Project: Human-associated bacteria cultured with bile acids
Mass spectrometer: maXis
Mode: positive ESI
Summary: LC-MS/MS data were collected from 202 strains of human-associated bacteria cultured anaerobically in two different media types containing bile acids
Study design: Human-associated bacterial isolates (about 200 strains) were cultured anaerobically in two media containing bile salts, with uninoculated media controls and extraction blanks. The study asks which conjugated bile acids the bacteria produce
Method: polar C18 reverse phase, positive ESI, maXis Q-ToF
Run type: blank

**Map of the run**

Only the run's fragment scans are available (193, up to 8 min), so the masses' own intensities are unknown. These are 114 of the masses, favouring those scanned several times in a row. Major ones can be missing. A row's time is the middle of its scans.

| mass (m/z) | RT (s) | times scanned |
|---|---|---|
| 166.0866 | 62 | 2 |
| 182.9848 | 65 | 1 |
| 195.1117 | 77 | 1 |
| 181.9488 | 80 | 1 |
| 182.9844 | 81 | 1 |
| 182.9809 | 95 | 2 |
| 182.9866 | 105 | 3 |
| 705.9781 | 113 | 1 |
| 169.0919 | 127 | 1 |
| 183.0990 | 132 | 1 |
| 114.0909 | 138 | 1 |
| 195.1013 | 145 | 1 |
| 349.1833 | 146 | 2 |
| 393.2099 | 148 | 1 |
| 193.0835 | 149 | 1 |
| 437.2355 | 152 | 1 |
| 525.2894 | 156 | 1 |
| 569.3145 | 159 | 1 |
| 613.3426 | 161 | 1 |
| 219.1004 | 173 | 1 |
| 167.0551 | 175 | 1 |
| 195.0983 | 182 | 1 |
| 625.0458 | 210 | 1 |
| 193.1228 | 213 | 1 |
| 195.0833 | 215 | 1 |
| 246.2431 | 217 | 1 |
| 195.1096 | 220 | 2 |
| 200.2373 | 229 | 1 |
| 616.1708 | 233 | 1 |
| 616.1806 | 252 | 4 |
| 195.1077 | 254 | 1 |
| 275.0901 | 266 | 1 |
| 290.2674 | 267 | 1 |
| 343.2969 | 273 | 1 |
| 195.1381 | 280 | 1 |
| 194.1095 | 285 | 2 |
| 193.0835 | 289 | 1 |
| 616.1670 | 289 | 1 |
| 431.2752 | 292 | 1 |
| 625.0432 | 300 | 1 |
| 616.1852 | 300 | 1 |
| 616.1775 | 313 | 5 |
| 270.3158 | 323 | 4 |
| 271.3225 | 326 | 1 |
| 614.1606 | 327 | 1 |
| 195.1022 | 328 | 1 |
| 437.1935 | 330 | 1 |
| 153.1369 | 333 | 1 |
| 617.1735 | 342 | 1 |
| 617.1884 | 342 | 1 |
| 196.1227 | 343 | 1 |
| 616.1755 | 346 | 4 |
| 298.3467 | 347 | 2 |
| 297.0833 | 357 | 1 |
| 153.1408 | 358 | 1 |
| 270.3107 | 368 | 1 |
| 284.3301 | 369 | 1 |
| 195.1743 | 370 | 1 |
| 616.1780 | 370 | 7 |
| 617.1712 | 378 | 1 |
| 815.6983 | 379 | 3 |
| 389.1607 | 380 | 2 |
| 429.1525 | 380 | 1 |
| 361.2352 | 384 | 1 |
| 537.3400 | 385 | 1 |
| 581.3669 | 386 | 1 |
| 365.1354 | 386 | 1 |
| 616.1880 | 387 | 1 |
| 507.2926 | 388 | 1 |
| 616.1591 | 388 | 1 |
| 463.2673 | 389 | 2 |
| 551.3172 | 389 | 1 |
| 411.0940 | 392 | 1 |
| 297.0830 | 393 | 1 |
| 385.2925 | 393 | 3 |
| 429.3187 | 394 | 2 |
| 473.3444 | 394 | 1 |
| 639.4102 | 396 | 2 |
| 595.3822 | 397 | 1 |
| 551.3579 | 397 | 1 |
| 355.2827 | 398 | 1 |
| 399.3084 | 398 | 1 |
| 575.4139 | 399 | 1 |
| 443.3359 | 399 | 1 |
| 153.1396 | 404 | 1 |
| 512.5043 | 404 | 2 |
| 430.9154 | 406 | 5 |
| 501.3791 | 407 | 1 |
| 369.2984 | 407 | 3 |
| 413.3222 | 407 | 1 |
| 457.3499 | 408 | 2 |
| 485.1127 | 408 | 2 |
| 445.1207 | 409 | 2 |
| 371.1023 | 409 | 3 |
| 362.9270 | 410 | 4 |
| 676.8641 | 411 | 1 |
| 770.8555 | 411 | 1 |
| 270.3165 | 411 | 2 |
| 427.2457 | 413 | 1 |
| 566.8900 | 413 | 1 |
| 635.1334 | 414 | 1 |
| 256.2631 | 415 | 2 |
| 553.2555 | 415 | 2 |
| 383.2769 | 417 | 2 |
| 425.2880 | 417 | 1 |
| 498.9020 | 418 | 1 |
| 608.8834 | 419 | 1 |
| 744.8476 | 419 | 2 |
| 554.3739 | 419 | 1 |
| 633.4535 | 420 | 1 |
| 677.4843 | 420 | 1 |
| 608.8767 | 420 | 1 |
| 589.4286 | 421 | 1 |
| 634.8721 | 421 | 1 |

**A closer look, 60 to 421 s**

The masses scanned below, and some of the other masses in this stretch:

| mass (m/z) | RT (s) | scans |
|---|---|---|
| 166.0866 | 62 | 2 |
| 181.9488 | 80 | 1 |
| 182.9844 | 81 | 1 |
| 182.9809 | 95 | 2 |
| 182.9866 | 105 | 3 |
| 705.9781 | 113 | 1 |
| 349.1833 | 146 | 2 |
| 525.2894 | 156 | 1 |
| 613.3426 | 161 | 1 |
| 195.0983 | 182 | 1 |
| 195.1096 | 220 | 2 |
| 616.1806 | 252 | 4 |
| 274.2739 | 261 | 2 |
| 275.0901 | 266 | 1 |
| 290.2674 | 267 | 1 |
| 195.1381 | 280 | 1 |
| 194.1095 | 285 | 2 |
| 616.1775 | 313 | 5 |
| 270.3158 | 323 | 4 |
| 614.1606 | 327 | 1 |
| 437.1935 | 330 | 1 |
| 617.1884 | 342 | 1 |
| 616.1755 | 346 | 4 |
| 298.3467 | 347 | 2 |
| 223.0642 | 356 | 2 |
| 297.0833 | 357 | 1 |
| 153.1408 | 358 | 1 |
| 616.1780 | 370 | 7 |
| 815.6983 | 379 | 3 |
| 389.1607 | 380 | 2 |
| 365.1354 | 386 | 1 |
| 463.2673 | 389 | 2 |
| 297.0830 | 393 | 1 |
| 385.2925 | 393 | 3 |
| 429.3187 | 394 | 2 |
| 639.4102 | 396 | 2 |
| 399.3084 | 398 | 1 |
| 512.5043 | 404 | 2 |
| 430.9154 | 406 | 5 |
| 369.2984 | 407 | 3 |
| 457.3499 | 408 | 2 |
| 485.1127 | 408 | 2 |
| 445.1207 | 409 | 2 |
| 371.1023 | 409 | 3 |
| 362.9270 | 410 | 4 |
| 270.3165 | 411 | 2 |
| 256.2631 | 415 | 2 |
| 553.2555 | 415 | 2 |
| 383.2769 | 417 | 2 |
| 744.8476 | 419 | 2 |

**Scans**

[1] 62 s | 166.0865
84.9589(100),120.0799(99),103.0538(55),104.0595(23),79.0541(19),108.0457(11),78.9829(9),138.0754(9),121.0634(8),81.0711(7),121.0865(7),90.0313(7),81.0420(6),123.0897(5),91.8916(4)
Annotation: Composition C9H12NO2+; not identified further. This scan alone may not settle the call. Confidence 0.91.
Fragment ions:
- 79.0541 C6H7+ (loss of C3H5NO2)
- 103.0538 C8H7+ (loss of CH5NO2)
- 120.0799 C8H10N+ (loss of CH2O2)

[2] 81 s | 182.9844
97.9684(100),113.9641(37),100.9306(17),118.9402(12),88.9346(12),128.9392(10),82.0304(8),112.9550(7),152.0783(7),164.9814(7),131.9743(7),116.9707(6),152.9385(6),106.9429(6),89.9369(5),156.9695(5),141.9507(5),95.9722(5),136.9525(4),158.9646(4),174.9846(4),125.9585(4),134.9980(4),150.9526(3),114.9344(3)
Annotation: Reads as inorganic or metal-containing ion. Confidence 0.80.

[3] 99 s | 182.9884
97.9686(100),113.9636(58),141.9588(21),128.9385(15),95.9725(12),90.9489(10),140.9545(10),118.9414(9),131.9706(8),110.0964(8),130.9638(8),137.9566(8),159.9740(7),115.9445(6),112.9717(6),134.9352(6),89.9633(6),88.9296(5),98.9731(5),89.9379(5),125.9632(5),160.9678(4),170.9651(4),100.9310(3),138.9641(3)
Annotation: Reads as inorganic or metal-containing ion. Confidence 0.80.

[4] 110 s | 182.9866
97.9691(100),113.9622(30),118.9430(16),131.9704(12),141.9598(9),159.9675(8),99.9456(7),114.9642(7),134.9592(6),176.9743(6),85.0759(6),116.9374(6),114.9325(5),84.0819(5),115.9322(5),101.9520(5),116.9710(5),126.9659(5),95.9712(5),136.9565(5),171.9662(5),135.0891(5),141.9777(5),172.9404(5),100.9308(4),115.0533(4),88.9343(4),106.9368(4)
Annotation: Reads as inorganic or metal-containing ion. Confidence 0.80.

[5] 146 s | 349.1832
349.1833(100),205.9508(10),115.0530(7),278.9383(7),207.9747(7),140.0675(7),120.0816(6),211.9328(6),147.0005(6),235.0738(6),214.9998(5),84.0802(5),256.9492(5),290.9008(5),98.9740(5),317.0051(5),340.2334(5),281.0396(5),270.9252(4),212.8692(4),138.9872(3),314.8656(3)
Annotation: Best ion formula, uncertain: C18H23F2N4O+. This scan alone may not settle the call.

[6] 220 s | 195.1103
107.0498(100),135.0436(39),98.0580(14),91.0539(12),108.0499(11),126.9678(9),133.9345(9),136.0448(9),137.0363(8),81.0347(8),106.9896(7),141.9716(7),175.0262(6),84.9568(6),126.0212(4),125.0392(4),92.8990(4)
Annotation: Unknown.

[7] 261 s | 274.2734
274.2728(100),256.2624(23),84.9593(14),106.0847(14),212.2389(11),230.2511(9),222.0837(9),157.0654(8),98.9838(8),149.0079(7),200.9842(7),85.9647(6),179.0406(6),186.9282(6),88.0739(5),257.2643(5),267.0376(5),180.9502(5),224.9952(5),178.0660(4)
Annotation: Composition C16H36NO2+; not identified further.

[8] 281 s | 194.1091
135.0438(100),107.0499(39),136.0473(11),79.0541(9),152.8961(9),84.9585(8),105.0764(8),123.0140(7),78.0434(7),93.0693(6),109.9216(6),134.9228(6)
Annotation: Unknown.

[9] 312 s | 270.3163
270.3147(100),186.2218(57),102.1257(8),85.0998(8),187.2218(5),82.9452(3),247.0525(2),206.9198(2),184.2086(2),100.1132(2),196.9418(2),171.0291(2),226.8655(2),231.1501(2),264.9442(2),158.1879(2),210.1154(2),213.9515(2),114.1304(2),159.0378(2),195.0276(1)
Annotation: Composition C18H40N+; not identified further. Confidence 0.90. Likely class: Organonitrogen compounds. This scan alone may not settle the call.
Fragment ions:
- 186.2218 C12H28N+ (loss of C6H12)
- 270.3147 C18H40N+ precursor

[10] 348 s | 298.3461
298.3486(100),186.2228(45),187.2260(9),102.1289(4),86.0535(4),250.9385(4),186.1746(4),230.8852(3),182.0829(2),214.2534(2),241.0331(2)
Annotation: Composition C20H44N+; not identified further. This scan alone may not settle the call.

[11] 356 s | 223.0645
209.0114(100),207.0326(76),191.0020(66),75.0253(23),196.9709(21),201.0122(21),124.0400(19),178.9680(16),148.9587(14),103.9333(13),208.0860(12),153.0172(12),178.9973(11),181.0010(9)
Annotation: Best ion formula, uncertain: C9H19S3+. Much of the strong signal is not assigned to this ion.

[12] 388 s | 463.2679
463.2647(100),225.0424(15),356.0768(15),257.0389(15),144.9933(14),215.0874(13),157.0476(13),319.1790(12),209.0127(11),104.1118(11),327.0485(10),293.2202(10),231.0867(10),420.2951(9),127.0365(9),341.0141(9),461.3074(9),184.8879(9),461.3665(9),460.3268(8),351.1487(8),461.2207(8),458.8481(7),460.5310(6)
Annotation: Best ion formula, uncertain: C24H40NaO7+. This scan alone may not settle the call.

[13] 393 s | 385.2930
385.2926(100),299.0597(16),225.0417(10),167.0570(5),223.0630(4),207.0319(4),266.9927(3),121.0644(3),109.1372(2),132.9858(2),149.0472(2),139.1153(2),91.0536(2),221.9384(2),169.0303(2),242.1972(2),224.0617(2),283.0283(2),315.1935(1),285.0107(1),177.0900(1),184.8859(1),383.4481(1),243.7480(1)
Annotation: Reads as siloxane background ion. Confidence 0.95.

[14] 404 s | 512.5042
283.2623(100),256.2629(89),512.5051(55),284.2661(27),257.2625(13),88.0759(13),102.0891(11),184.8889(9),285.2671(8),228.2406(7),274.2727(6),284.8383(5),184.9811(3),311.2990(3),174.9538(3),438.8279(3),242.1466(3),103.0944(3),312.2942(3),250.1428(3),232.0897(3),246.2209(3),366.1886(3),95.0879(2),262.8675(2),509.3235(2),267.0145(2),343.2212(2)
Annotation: Composition C32H66NO3+; not identified further. This scan alone may not settle the call. Confidence 0.91.
Fragment ions:
- 88.0759 C4H10NO+
- 256.2629 C16H34NO+
- 274.2727 C16H36NO2+
- 283.2623 C18H35O2+
- 512.5051 C32H66NO3+ precursor

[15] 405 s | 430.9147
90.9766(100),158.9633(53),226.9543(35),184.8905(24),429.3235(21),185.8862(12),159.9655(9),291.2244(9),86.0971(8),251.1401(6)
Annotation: Reads as salt cluster ion. Confidence 0.80.

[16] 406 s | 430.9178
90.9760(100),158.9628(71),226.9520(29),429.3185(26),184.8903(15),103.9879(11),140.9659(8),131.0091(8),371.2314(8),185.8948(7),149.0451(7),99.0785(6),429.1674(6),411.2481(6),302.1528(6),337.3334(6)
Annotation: Reads as salt cluster ion. Confidence 0.80.

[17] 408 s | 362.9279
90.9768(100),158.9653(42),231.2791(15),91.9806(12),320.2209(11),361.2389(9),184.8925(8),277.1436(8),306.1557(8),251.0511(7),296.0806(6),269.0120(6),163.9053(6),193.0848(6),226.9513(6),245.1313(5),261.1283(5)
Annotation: Reads as salt cluster ion. Confidence 0.97.

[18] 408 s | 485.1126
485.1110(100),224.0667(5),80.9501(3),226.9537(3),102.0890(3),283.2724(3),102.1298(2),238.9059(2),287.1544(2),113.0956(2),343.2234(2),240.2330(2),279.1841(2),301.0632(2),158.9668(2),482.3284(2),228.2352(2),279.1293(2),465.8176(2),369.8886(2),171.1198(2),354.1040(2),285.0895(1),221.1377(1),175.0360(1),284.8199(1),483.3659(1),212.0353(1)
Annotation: Composition C23H21F3N2NaO3S+; not identified further. This ion alone may not settle the call.

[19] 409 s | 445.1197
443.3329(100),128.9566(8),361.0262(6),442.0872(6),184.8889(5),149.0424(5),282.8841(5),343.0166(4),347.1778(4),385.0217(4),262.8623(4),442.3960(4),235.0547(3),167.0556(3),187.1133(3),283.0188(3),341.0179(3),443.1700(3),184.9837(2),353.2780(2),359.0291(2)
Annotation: Best ion formula, uncertain: C23H20F3N2O2S+. This ion alone may not settle the call. Much of the strong signal is not assigned to this ion.

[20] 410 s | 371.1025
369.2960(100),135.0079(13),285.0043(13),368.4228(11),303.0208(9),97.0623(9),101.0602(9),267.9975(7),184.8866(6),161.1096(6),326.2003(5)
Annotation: Reads as siloxane background ion. This scan alone may not settle the call. Confidence 0.93.

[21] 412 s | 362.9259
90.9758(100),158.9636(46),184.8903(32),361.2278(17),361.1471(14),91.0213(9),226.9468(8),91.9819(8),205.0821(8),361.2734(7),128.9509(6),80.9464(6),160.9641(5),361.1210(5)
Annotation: Reads as salt cluster ion. Confidence 0.80.

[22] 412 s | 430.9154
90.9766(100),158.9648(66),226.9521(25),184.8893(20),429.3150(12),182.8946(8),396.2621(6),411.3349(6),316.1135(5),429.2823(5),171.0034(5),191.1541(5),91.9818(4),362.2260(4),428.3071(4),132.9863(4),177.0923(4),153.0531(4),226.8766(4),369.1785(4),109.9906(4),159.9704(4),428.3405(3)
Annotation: Reads as salt cluster ion. Confidence 0.84.

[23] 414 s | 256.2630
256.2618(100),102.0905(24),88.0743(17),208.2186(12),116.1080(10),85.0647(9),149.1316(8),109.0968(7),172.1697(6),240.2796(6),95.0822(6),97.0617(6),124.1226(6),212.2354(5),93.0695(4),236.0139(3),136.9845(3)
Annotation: C16H34NO+; most likely C16H33NO as [M+H]+. No structure assigned.

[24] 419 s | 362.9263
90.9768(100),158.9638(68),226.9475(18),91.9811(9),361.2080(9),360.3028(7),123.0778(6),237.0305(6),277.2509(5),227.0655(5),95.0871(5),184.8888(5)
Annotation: Reads as salt cluster ion. Confidence 0.80.

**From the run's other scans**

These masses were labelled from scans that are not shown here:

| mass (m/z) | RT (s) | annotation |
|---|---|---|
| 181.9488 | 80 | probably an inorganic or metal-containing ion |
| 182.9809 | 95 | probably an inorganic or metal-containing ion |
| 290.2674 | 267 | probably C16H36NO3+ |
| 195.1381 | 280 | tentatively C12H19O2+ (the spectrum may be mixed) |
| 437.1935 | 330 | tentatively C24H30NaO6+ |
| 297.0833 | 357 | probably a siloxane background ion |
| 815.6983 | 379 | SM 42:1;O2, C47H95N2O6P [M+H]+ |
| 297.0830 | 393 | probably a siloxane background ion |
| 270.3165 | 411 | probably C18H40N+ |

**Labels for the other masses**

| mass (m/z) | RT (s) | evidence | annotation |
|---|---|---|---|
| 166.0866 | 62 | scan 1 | probably C9H12NO2+ |
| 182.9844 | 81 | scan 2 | probably an inorganic or metal-containing ion |
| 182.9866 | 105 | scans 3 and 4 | probably an inorganic or metal-containing ion |
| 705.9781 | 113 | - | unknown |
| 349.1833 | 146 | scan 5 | tentatively C18H23F2N4O+ |
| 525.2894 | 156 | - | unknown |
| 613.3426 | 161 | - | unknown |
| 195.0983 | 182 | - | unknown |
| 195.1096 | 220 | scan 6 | unknown |
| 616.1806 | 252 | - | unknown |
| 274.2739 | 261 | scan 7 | probably C16H36NO2+ |
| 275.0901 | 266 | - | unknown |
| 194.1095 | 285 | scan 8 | unknown |
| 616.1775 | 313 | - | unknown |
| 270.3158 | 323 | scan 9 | probably C18H40N+ |
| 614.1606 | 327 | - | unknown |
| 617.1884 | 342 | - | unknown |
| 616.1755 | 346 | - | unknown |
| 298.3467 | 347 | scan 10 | probably C20H44N+ |
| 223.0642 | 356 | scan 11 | tentatively C9H19S3+ (the spectrum may be mixed) |
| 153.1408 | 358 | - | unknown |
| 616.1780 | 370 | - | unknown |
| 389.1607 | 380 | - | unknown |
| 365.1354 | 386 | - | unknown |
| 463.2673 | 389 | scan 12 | tentatively C24H40NaO7+ |
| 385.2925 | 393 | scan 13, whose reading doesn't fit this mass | unknown |
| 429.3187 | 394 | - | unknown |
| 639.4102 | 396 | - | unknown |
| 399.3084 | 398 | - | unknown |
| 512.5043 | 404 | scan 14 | probably C32H66NO3+ |
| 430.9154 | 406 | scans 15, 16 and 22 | probably a salt cluster ion |
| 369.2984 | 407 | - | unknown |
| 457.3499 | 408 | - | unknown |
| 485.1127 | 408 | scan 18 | probably C23H21F3N2NaO3S+ |
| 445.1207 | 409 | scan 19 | tentatively C23H20F3N2O2S+ (the spectrum may be mixed) |
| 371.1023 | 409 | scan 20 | probably a siloxane background ion |
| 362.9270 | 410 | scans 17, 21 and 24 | probably a salt cluster ion |
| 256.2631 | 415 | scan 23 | probably C16H33NO [M+H]+ |
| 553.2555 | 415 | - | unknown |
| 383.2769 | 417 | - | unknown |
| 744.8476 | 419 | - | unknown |